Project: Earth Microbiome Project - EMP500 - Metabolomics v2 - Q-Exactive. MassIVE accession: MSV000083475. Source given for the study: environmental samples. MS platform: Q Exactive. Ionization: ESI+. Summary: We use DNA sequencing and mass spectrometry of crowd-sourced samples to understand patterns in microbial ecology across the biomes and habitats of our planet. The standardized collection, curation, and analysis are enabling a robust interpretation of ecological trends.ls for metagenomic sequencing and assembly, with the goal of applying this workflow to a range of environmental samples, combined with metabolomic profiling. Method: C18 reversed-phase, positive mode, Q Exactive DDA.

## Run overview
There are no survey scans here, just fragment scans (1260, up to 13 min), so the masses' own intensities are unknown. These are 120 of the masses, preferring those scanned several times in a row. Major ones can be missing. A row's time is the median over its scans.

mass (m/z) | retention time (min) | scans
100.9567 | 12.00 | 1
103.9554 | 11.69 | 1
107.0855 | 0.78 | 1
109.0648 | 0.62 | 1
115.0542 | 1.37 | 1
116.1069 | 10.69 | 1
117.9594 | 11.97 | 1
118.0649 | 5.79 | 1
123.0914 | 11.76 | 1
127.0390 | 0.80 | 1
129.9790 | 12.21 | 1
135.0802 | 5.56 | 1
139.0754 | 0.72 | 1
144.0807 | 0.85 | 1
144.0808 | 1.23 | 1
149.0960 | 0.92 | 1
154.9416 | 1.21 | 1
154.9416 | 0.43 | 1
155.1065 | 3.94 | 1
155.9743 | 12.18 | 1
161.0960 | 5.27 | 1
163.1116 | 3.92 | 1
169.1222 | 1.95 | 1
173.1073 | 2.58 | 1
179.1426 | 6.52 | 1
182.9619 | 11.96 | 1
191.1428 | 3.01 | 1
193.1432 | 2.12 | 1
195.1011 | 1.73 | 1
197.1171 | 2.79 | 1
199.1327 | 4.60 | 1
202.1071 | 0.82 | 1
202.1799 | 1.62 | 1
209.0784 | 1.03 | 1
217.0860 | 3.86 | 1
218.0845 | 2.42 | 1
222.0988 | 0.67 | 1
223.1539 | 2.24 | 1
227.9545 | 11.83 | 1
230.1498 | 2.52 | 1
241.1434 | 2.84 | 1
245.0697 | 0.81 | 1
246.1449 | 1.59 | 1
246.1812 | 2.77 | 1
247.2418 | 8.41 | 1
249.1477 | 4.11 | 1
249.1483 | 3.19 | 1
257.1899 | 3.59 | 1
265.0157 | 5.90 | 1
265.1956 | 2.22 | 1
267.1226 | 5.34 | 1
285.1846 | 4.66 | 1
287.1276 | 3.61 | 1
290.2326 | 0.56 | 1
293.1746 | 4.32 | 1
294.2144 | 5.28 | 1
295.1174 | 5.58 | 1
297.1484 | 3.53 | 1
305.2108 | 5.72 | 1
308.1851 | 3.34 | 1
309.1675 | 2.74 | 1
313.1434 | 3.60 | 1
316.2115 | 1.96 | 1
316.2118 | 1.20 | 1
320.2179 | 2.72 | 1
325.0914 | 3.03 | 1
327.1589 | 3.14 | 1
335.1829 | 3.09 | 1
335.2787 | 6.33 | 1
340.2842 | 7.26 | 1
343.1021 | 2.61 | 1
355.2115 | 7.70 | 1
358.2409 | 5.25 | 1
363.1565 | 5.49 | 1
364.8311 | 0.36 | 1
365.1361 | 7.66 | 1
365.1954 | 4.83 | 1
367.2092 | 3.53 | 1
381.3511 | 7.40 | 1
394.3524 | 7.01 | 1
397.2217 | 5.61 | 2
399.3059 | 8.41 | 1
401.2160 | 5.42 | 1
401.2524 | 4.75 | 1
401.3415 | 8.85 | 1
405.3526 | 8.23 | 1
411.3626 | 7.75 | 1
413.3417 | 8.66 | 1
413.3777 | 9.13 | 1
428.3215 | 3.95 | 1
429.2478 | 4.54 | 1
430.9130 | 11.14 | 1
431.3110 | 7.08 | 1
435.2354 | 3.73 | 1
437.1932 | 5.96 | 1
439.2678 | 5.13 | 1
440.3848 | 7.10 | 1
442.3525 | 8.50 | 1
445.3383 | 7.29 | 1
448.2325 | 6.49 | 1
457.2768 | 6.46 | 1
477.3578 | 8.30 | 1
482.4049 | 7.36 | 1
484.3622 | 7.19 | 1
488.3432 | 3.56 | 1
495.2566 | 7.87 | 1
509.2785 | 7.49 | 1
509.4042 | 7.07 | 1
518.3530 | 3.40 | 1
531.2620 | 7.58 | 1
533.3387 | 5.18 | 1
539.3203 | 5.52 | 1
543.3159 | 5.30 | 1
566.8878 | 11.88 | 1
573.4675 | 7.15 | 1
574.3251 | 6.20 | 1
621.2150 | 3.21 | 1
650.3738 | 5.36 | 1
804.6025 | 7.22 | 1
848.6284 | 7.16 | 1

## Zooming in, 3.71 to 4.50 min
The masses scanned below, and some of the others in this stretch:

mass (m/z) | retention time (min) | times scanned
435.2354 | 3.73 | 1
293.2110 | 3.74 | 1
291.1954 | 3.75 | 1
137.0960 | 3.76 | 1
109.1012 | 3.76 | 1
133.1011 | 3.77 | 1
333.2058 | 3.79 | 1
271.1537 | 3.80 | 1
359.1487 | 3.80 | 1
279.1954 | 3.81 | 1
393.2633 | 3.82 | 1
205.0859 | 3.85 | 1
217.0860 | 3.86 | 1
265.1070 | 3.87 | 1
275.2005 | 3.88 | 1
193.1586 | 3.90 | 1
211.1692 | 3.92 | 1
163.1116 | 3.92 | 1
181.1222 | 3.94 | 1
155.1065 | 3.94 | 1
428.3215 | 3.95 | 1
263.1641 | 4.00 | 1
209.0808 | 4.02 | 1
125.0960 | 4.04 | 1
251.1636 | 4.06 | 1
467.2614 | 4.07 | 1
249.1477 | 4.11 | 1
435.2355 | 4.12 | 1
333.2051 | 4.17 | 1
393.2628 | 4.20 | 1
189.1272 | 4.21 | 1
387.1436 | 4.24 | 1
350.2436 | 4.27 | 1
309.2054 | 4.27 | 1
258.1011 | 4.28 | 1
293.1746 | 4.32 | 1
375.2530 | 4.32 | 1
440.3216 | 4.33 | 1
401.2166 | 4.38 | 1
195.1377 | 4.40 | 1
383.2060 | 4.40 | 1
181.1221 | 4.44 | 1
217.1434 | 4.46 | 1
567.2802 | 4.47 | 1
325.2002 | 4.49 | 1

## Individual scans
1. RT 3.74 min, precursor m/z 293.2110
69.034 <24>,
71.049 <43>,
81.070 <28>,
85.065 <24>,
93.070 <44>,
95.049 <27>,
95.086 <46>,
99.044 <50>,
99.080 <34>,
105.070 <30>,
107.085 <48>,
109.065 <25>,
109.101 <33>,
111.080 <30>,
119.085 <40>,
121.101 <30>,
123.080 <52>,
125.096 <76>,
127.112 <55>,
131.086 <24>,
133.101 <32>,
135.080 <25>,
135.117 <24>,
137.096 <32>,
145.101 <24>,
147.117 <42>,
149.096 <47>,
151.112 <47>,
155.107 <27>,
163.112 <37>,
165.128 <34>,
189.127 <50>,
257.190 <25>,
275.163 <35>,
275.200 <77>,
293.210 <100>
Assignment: The ion is C18H29O3+. (p = 1.00).
Peaks: 69.034 C4H5O+; 71.049 C4H7O+; 81.070 C6H9+; 85.065 C5H9O+; 93.070 C7H9+; 95.049 C6H7O+ loss of C12H22O2; 95.086 C7H11+ loss of C11H18O3; 99.044 C5H7O2+ loss of C13H22O; 99.080 C6H11O+ loss of C12H18O2; 105.070 C8H9+ loss of C10H20O3; 107.085 C8H11+ loss of C10H18O3; 109.065 C7H9O+ loss of C11H20O2; 109.101 C8H13+ loss of C10H16O3; 111.080 C7H11O+ loss of C11H18O2; 119.085 C9H11+ loss of C9H18O3; 121.101 C9H13+ loss of C9H16O3; 123.080 C8H11O+ loss of C10H18O2; 125.096 C8H13O+ loss of C10H16O2; 127.112 C8H15O+ loss of C10H14O2; 131.086 C10H11+ loss of C8H18O3; 133.101 C10H13+ loss of C8H16O3; 135.080 C9H11O+ loss of C9H18O2; 135.117 C10H15+ loss of C8H14O3; 137.096 C9H13O+ loss of C9H16O2; 145.101 C11H13+ loss of C7H16O3; 147.117 C11H15+ loss of C7H14O3; 149.096 C10H13O+ loss of C8H16O2; 151.112 C10H15O+ loss of C8H14O2; 155.107 C9H15O2+ loss of C9H14O; 163.112 C11H15O+ loss of C7H14O2; 165.128 C11H17O+ loss of C7H12O2; 189.127 C13H17O+ loss of C5H12O2; 257.190 C18H25O+ loss of 2 H2O; 275.200 C18H27O2+ loss of H2O; 293.210 C18H29O3+ precursor

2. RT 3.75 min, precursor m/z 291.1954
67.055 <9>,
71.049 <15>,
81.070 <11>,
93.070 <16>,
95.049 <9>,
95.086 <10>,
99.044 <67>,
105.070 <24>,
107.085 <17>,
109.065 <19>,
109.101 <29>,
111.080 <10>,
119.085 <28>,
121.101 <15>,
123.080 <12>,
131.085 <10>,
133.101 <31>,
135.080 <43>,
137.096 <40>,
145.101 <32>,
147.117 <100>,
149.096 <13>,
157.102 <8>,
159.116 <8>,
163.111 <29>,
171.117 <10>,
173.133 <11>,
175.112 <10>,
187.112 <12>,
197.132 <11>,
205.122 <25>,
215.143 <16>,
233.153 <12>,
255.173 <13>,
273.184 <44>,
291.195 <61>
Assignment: C18H27O3+; most likely C18H26O3 as [M+H]+. No structure assigned. (p = 0.80).
Peaks: 67.055 C5H7+; 71.049 C4H7O+; 81.070 C6H9+; 93.070 C7H9+ loss of C11H18O3; 95.049 C6H7O+ loss of C12H20O2; 95.086 C7H11+ loss of C11H16O3; 99.044 C5H7O2+ loss of C13H20O; 105.070 C8H9+ loss of C10H18O3; 107.085 C8H11+ loss of C10H16O3; 109.065 C7H9O+ loss of C11H18O2; 109.101 C8H13+ loss of C10H14O3; 111.080 C7H11O+ loss of C11H16O2; 119.085 C9H11+ loss of C9H16O3; 121.101 C9H13+ loss of C9H14O3; 123.080 C8H11O+ loss of C10H16O2; 131.085 C10H11+ loss of C8H16O3; 133.101 C10H13+ loss of C8H14O3; 135.080 C9H11O+ loss of C9H16O2; 137.096 C9H13O+ loss of C9H14O2; 145.101 C11H13+ loss of C7H14O3; 147.117 C11H15+ loss of C7H12O3; 149.096 C10H13O+ loss of C8H14O2; 157.102 C12H13+ loss of C6H14O3; 159.116 C12H15+ loss of C6H12O3; 163.111 C11H15O+ loss of C7H12O2; 171.117 C13H15+ loss of C5H12O3; 173.133 C13H17+ loss of C5H10O3; 175.112 C12H15O+ loss of C6H12O2; 187.112 C13H15O+ loss of C5H12O2; 197.132 C15H17+; 205.122 C13H17O2+ loss of C5H10O; 215.143 C15H19O+ loss of C3H8O2; 233.153 C15H21O2+ loss of C3H6O; 273.184 C18H25O2+ loss of H2O; 291.195 C18H27O3+ precursor

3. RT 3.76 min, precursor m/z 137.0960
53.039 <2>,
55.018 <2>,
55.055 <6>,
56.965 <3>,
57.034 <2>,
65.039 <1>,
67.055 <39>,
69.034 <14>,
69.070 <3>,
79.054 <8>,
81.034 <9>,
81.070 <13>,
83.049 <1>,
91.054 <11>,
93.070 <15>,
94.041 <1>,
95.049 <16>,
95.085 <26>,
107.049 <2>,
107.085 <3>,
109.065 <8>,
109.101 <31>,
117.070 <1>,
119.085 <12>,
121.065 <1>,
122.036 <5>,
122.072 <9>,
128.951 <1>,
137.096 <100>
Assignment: The ion is C9H13O+. (p = 1.00).
Peaks: 53.039 C4H5+ loss of C5H8O; 55.018 C3H3O+ loss of C6H10; 55.055 C4H7+ loss of C5H6O; 67.055 C5H7+ loss of C4H6O; 69.034 C4H5O+ loss of C5H8; 69.070 C5H9+ loss of C4H4O; 79.054 C6H7+ loss of C3H6O; 81.034 C5H5O+ loss of C4H8; 81.070 C6H9+ loss of C3H4O; 91.054 C7H7+ loss of C2H6O; 93.070 C7H9+ loss of C2H4O; 95.049 C6H7O+ loss of C3H6; 95.085 C7H11+ loss of C2H2O; 107.049 C7H7O+ loss of C2H6; 107.085 C8H11+ loss of CH2O; 109.065 C7H9O+ loss of C2H4; 109.101 C8H13+ loss of CO; 119.085 C9H11+ loss of H2O; 122.072 C8H10O+•; 137.096 C9H13O+ precursor

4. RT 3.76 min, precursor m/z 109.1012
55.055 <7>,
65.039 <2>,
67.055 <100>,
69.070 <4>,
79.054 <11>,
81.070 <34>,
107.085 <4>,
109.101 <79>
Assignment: The ion is C8H13+. (p = 1.00).
Peaks: 55.055 C4H7+ loss of C4H6; 67.055 C5H7+ loss of C3H6; 79.054 C6H7+ loss of C2H6; 81.070 C6H9+ loss of C2H4; 109.101 C8H13+ precursor

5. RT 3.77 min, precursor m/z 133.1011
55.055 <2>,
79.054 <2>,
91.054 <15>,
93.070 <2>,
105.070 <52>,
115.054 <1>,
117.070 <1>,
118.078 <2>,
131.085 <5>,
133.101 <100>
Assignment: The ion is C10H13+. (p = 1.00).
Peaks: 91.054 C7H7+ loss of C3H6; 105.070 C8H9+ loss of C2H4; 133.101 C10H13+ precursor

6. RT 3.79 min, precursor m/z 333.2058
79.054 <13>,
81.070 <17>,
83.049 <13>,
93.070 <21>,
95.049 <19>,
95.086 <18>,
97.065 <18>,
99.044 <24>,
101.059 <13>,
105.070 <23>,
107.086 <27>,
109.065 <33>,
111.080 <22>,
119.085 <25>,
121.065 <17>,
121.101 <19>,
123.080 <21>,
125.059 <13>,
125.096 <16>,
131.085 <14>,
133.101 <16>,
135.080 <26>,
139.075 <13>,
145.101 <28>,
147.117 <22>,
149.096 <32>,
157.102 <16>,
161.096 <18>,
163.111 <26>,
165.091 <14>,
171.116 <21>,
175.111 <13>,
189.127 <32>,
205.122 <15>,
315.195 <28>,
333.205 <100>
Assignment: The ion is C20H29O4+. (p = 0.99).
Peaks: 79.054 C6H7+; 81.070 C6H9+; 83.049 C5H7O+; 93.070 C7H9+; 95.049 C6H7O+; 95.086 C7H11+; 97.065 C6H9O+; 99.044 C5H7O2+; 101.059 C5H9O2+; 105.070 C8H9+; 107.086 C8H11+; 109.065 C7H9O+; 111.080 C7H11O+; 119.085 C9H11+; 121.065 C8H9O+; 121.101 C9H13+; 123.080 C8H11O+; 125.059 C7H9O2+; 125.096 C8H13O+; 131.085 C10H11+; 133.101 C10H13+; 135.080 C9H11O+ loss of C11H18O3; 139.075 C8H11O2+ loss of C12H18O2; 145.101 C11H13+ loss of C9H16O4; 147.117 C11H15+ loss of C9H14O4; 149.096 C10H13O+ loss of C10H16O3; 157.102 C12H13+ loss of C8H16O4; 161.096 C11H13O+ loss of C9H16O3; 163.111 C11H15O+ loss of C9H14O3; 165.091 C10H13O2+ loss of C10H16O2; 171.116 C13H15+ loss of C7H14O4; 175.111 C12H15O+ loss of C8H14O3; 189.127 C13H17O+ loss of C7H12O3; 205.122 C13H17O2+ loss of C7H12O2; 315.195 C20H27O3+ loss of H2O; 333.205 C20H29O4+ precursor

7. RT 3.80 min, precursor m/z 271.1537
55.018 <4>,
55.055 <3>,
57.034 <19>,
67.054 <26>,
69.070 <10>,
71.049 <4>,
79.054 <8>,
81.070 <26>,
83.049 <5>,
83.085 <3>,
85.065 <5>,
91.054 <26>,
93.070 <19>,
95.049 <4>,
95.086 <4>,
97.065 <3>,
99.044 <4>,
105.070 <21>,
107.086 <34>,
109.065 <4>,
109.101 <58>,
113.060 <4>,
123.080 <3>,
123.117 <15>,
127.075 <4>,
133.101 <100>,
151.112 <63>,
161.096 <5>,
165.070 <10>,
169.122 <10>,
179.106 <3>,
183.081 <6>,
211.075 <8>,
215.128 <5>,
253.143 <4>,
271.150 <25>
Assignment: The ion is C14H23O5+. (p = 0.99).
Peaks: 57.034 C3H5O+; 67.054 C5H7+; 69.070 C5H9+; 71.049 C4H7O+; 79.054 C6H7+ loss of C8H16O5; 81.070 C6H9+ loss of C8H14O5; 83.049 C5H7O+ loss of C9H16O4; 85.065 C5H9O+ loss of C9H14O4; 91.054 C7H7+ loss of C7H16O5; 93.070 C7H9+ loss of C7H14O5; 95.049 C6H7O+ loss of C8H16O4; 95.086 C7H11+ loss of C7H12O5; 105.070 C8H9+ loss of C6H14O5; 107.086 C8H11+ loss of C6H12O5; 109.065 C7H9O+ loss of C7H14O4; 109.101 C8H13+ loss of C6H10O5; 113.060 C6H9O2+ loss of C8H14O3; 123.117 C9H15+ loss of C5H8O5; 127.075 C7H11O2+ loss of C7H12O3; 133.101 C10H13+ loss of C4H10O5; 151.112 C10H15O+ loss of C4H8O4; 161.096 C11H13O+; 169.122 C10H17O2+ loss of C4H6O3; 183.081 C13H11O+; 215.128 C11H19O4+ loss of C3H4O; 253.143 C14H21O4+ loss of H2O

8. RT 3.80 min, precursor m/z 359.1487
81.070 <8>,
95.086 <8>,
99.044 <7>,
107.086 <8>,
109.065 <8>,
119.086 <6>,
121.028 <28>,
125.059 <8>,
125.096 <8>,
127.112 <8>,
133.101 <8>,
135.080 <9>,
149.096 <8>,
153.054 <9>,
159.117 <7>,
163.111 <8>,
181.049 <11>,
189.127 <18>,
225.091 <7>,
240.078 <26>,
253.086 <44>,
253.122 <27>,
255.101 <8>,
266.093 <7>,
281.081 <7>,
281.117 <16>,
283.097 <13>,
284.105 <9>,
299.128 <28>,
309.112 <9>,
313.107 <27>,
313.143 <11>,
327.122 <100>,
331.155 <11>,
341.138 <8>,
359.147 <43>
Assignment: C20H23O6+; most likely C20H22O6 as [M+H]+. No structure assigned. (p = 0.94). Class: 2-arylbenzofuran flavonoids.
Peaks: 81.070 C6H9+; 95.086 C7H11+; 99.044 C5H7O2+; 107.086 C8H11+; 109.065 C7H9O+; 119.086 C9H11+; 121.028 C7H5O2+; 125.059 C7H9O2+; 125.096 C8H13O+; 127.112 C8H15O+; 133.101 C10H13+; 135.080 C9H11O+; 149.096 C10H13O+; 153.054 C8H9O3+; 159.117 C12H15+; 163.111 C11H15O+ loss of C9H8O5; 181.049 C9H9O4+ loss of C11H14O2; 189.127 C13H17O+ loss of C7H6O5; 225.091 C15H13O2+ loss of C5H10O4; 240.078 C15H12O3+•; 253.086 C16H13O3+ loss of C4H10O3; 253.122 C17H17O2+ loss of C3H6O4; 255.101 C16H15O3+ loss of C4H8O3; 281.081 C17H13O4+; 281.117 C18H17O3+ loss of C2H6O3; 299.128 C18H19O4+ loss of C2H4O2; 309.112 C19H17O4+; 313.107 C18H17O5+ loss of C2H6O; 313.143 C19H21O4+ loss of CH2O2; 327.122 C19H19O5+ loss of CH4O; 331.155 C19H23O5+ loss of CO; 341.138 C20H21O5+ loss of H2O; 359.147 C20H23O6+ precursor
Possible structures for C20H22O6 [M+H]+ (probability): COc1cc(-c2cc3cc(CCCO)cc(OC)c3o2)cc(OC)c1O: 0.49; something else: 0.51

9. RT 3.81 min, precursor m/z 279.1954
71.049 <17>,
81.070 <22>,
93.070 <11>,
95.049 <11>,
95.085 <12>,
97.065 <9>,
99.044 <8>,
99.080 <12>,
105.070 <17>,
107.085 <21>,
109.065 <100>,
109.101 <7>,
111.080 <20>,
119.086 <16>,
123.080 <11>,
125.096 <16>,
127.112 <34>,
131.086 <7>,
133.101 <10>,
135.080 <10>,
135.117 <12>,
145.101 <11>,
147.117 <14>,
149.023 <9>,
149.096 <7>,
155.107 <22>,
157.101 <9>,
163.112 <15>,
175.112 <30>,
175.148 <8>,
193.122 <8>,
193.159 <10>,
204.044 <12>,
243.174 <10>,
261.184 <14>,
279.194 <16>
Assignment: The ion is C17H27O3+. (p = 0.99).
Peaks: 71.049 C4H7O+; 81.070 C6H9+ loss of C11H18O3; 93.070 C7H9+ loss of C10H18O3; 95.049 C6H7O+ loss of C11H20O2; 95.085 C7H11+ loss of C10H16O3; 97.065 C6H9O+ loss of C11H18O2; 99.044 C5H7O2+ loss of C12H20O; 99.080 C6H11O+ loss of C11H16O2; 105.070 C8H9+ loss of C9H18O3; 107.085 C8H11+ loss of C9H16O3; 109.065 C7H9O+ loss of C10H18O2; 109.101 C8H13+ loss of C9H14O3; 111.080 C7H11O+ loss of C10H16O2; 119.086 C9H11+ loss of C8H16O3; 123.080 C8H11O+ loss of C9H16O2; 125.096 C8H13O+ loss of C9H14O2; 127.112 C8H15O+ loss of C9H12O2; 131.086 C10H11+ loss of C7H16O3; 133.101 C10H13+ loss of C7H14O3; 135.080 C9H11O+ loss of C8H16O2; 135.117 C10H15+ loss of C7H12O3; 145.101 C11H13+ loss of C6H14O3; 147.117 C11H15+ loss of C6H12O3; 149.096 C10H13O+ loss of C7H14O2; 155.107 C9H15O2+ loss of C8H12O; 163.112 C11H15O+ loss of C6H12O2; 175.112 C12H15O+ loss of C5H12O2; 175.148 C13H19+ loss of C4H8O3; 193.122 C12H17O2+ loss of C5H10O; 193.159 C13H21O+ loss of C4H6O2; 243.174 C17H23O+ loss of 2 H2O; 261.184 C17H25O2+ loss of H2O; 279.194 C17H27O3+ precursor

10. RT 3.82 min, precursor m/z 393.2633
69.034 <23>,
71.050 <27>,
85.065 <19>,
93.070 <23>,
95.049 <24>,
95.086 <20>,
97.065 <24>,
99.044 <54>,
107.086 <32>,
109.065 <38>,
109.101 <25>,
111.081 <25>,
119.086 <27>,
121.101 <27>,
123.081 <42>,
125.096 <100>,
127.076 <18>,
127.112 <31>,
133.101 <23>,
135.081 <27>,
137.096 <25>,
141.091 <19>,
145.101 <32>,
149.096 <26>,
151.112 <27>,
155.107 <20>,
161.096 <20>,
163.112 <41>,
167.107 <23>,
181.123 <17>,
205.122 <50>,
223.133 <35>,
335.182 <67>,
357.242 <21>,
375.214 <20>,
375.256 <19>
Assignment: The ion is C23H37O5+. This ion alone may not settle the call. (p = 0.98).
Peaks: 69.034 C4H5O+; 71.050 C4H7O+; 85.065 C5H9O+; 93.070 C7H9+; 95.049 C6H7O+; 95.086 C7H11+; 97.065 C6H9O+; 99.044 C5H7O2+; 107.086 C8H11+; 109.065 C7H9O+; 109.101 C8H13+; 111.081 C7H11O+; 119.086 C9H11+; 121.101 C9H13+; 123.081 C8H11O+; 125.096 C8H13O+; 127.076 C7H11O2+; 127.112 C8H15O+; 133.101 C10H13+; 135.081 C9H11O+; 137.096 C9H13O+; 141.091 C8H13O2+; 145.101 C11H13+; 149.096 C10H13O+; 151.112 C10H15O+; 155.107 C9H15O2+; 161.096 C11H13O+; 163.112 C11H15O+; 167.107 C10H15O2+; 181.123 C11H17O2+; 205.122 C13H17O2+ loss of C10H20O3; 223.133 C13H19O3+ loss of C10H18O2; 357.242 C23H33O3+ loss of 2 H2O

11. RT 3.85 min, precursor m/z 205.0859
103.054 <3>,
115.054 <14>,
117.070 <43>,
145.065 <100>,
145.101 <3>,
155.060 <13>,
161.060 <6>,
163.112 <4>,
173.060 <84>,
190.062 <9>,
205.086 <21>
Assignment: The ion is C12H13O3+. (p = 1.00). Class: Naphthalenes.
Peaks: 115.054 C9H7+ loss of C3H6O3; 117.070 C9H9+ loss of C3H4O3; 145.065 C10H9O+ loss of C2H4O2; 161.060 C10H9O2+ loss of C2H4O; 173.060 C11H9O2+ loss of CH4O; 205.086 C12H13O3+ precursor

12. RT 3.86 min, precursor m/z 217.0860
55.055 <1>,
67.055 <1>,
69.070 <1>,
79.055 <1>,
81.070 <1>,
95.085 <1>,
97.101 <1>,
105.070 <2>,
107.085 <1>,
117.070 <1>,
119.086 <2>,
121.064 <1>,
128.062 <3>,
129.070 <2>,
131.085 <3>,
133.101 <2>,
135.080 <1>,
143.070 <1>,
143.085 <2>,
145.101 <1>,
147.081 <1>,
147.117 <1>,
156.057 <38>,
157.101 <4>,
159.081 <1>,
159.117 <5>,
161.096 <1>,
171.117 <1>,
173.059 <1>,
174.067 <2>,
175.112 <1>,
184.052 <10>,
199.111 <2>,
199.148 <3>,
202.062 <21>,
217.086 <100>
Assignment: The ion is C13H13O3+. (p = 1.00).
Peaks: 105.070 C8H9+ loss of C5H4O3; 119.086 C9H11+ loss of C4H2O3; 129.070 C10H9+ loss of C3H4O3; 131.085 C10H11+ loss of C3H2O3; 133.101 C10H13+ loss of C3O3; 143.085 C11H11+ loss of C2H2O3; 156.057 C11H8O+•; 184.052 C12H8O2+•; 202.062 C12H10O3+•; 217.086 C13H13O3+ precursor

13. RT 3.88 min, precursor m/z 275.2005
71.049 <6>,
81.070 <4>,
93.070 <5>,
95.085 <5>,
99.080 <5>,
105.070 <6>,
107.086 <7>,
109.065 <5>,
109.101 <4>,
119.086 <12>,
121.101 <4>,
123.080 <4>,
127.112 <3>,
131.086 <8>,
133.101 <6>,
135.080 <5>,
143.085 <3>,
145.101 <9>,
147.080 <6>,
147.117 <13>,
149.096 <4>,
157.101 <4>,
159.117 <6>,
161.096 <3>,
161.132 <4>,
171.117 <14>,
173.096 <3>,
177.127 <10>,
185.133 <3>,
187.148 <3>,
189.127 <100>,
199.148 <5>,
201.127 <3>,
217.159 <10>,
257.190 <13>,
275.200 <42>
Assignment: The ion is C18H27O2+. (p = 1.00).
Peaks: 71.049 C4H7O+; 93.070 C7H9+ loss of C11H18O2; 95.085 C7H11+ loss of C11H16O2; 99.080 C6H11O+ loss of C12H16O; 105.070 C8H9+ loss of C10H18O2; 107.086 C8H11+ loss of C10H16O2; 109.065 C7H9O+ loss of C11H18O; 119.086 C9H11+ loss of C9H16O2; 123.080 C8H11O+ loss of C10H16O; 131.086 C10H11+ loss of C8H16O2; 133.101 C10H13+ loss of C8H14O2; 135.080 C9H11O+ loss of C9H16O; 145.101 C11H13+ loss of C7H14O2; 147.080 C10H11O+ loss of C8H16O; 147.117 C11H15+ loss of C7H12O2; 149.096 C10H13O+ loss of C8H14O; 157.101 C12H13+ loss of C6H14O2; 159.117 C12H15+ loss of C6H12O2; 171.117 C13H15+ loss of C5H12O2; 177.127 C12H17O+ loss of C6H10O; 189.127 C13H17O+ loss of C5H10O; 199.148 C15H19+ loss of C3H8O2; 217.159 C15H21O+ loss of C3H6O; 257.190 C18H25O+ loss of H2O; 275.200 C18H27O2+ precursor

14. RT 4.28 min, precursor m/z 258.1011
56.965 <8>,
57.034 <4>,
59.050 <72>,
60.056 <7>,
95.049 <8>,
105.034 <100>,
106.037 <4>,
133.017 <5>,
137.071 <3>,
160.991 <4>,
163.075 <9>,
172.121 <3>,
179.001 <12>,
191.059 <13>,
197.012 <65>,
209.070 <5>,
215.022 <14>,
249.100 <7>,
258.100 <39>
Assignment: Fragments with one fitting formula: 95.049 C6H7O+, 59.050 C3H7O+.

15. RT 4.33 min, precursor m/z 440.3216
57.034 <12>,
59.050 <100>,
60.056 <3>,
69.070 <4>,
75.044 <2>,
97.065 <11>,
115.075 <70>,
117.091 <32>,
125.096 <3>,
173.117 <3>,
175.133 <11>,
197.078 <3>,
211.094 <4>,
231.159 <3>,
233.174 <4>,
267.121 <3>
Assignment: C21H46NO8+; most likely C21H42O8 as [M+NH4]+. No structure assigned. (p = 0.99). Class: Organooxygen compounds.
Peaks: 57.034 C3H5O+; 59.050 C3H7O+; 97.065 C6H9O+; 115.075 C6H11O2+; 117.091 C6H13O2+; 175.133 C9H19O3+; 233.174 C12H25O4+
Possible structures for C21H42O8 [M+NH4]+ (probability): CC(O)COC(C)COC(C)COC(C)COC(C)COC(C)COCC1CO1 (in silico): 0.10; CC(=O)COC(C)COC(C)COC(C)COC(C)COC(C)COC(C)CO (in silico): 0.03; something else: 0.87

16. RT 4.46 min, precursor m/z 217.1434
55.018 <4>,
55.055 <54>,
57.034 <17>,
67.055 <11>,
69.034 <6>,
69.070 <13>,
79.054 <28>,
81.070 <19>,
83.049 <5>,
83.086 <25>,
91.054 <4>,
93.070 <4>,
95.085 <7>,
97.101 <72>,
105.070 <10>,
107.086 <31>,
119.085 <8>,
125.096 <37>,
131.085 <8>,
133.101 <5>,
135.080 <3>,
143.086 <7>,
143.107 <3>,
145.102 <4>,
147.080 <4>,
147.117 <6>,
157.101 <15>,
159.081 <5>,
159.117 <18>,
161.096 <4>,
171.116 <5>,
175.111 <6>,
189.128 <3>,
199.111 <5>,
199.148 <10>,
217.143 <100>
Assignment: The ion is C11H21O4+. (p = 1.00).
Peaks: 55.018 C3H3O+ loss of C8H18O3; 55.055 C4H7+ loss of C7H14O4; 57.034 C3H5O+ loss of C8H16O3; 67.055 C5H7+ loss of C6H14O4; 69.034 C4H5O+ loss of C7H16O3; 69.070 C5H9+ loss of C6H12O4; 79.054 C6H7+; 81.070 C6H9+ loss of C5H12O4; 83.049 C5H7O+ loss of C6H14O3; 83.086 C6H11+ loss of C5H10O4; 91.054 C7H7+; 93.070 C7H9+; 95.085 C7H11+ loss of C4H10O4; 97.101 C7H13+ loss of C4H8O4; 105.070 C8H9+; 107.086 C8H11+; 119.085 C9H11+; 125.096 C8H13O+ loss of C3H8O3; 131.085 C10H11+; 133.101 C10H13+; 143.107 C8H15O2+ loss of C3H6O2; 145.102 C11H13+; 147.080 C10H11O+; 217.143 C11H21O4+ precursor

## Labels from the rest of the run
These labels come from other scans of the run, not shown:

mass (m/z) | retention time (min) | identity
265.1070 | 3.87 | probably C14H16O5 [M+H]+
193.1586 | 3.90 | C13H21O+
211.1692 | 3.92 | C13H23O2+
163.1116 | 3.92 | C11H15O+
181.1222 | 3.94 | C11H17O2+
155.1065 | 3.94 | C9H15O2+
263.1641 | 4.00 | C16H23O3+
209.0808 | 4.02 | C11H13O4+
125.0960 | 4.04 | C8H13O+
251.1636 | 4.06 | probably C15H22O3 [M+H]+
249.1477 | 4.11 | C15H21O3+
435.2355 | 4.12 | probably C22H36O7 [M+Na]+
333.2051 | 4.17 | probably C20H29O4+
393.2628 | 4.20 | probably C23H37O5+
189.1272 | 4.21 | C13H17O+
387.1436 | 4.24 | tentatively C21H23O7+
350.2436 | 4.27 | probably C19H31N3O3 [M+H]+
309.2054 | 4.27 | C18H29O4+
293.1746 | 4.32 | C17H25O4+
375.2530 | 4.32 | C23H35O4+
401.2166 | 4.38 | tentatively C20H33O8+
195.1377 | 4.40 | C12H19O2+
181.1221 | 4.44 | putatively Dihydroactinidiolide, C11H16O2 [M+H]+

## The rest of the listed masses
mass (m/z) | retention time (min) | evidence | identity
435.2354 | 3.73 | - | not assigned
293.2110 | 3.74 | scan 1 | C18H29O3+
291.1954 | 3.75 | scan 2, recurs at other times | probably C18H26O3 [M+H]+ (perhaps background, or a peak's tail)
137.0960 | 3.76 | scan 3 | C9H13O+
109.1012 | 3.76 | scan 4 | C8H13+
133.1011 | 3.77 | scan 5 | C10H13+
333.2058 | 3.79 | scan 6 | C20H29O4+
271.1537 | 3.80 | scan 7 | C14H23O5+
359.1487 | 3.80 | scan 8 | probably C20H22O6 [M+H]+
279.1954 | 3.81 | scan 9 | C17H27O3+
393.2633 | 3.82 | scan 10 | probably C23H37O5+
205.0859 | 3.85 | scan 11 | C12H13O3+
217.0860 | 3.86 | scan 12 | C13H13O3+
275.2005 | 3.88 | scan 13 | C18H27O2+
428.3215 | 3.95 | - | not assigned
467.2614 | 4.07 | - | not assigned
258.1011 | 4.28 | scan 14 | not assigned
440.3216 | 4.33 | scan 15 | probably C21H42O8 [M+NH4]+
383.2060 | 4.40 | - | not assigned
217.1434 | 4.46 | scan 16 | C11H21O4+
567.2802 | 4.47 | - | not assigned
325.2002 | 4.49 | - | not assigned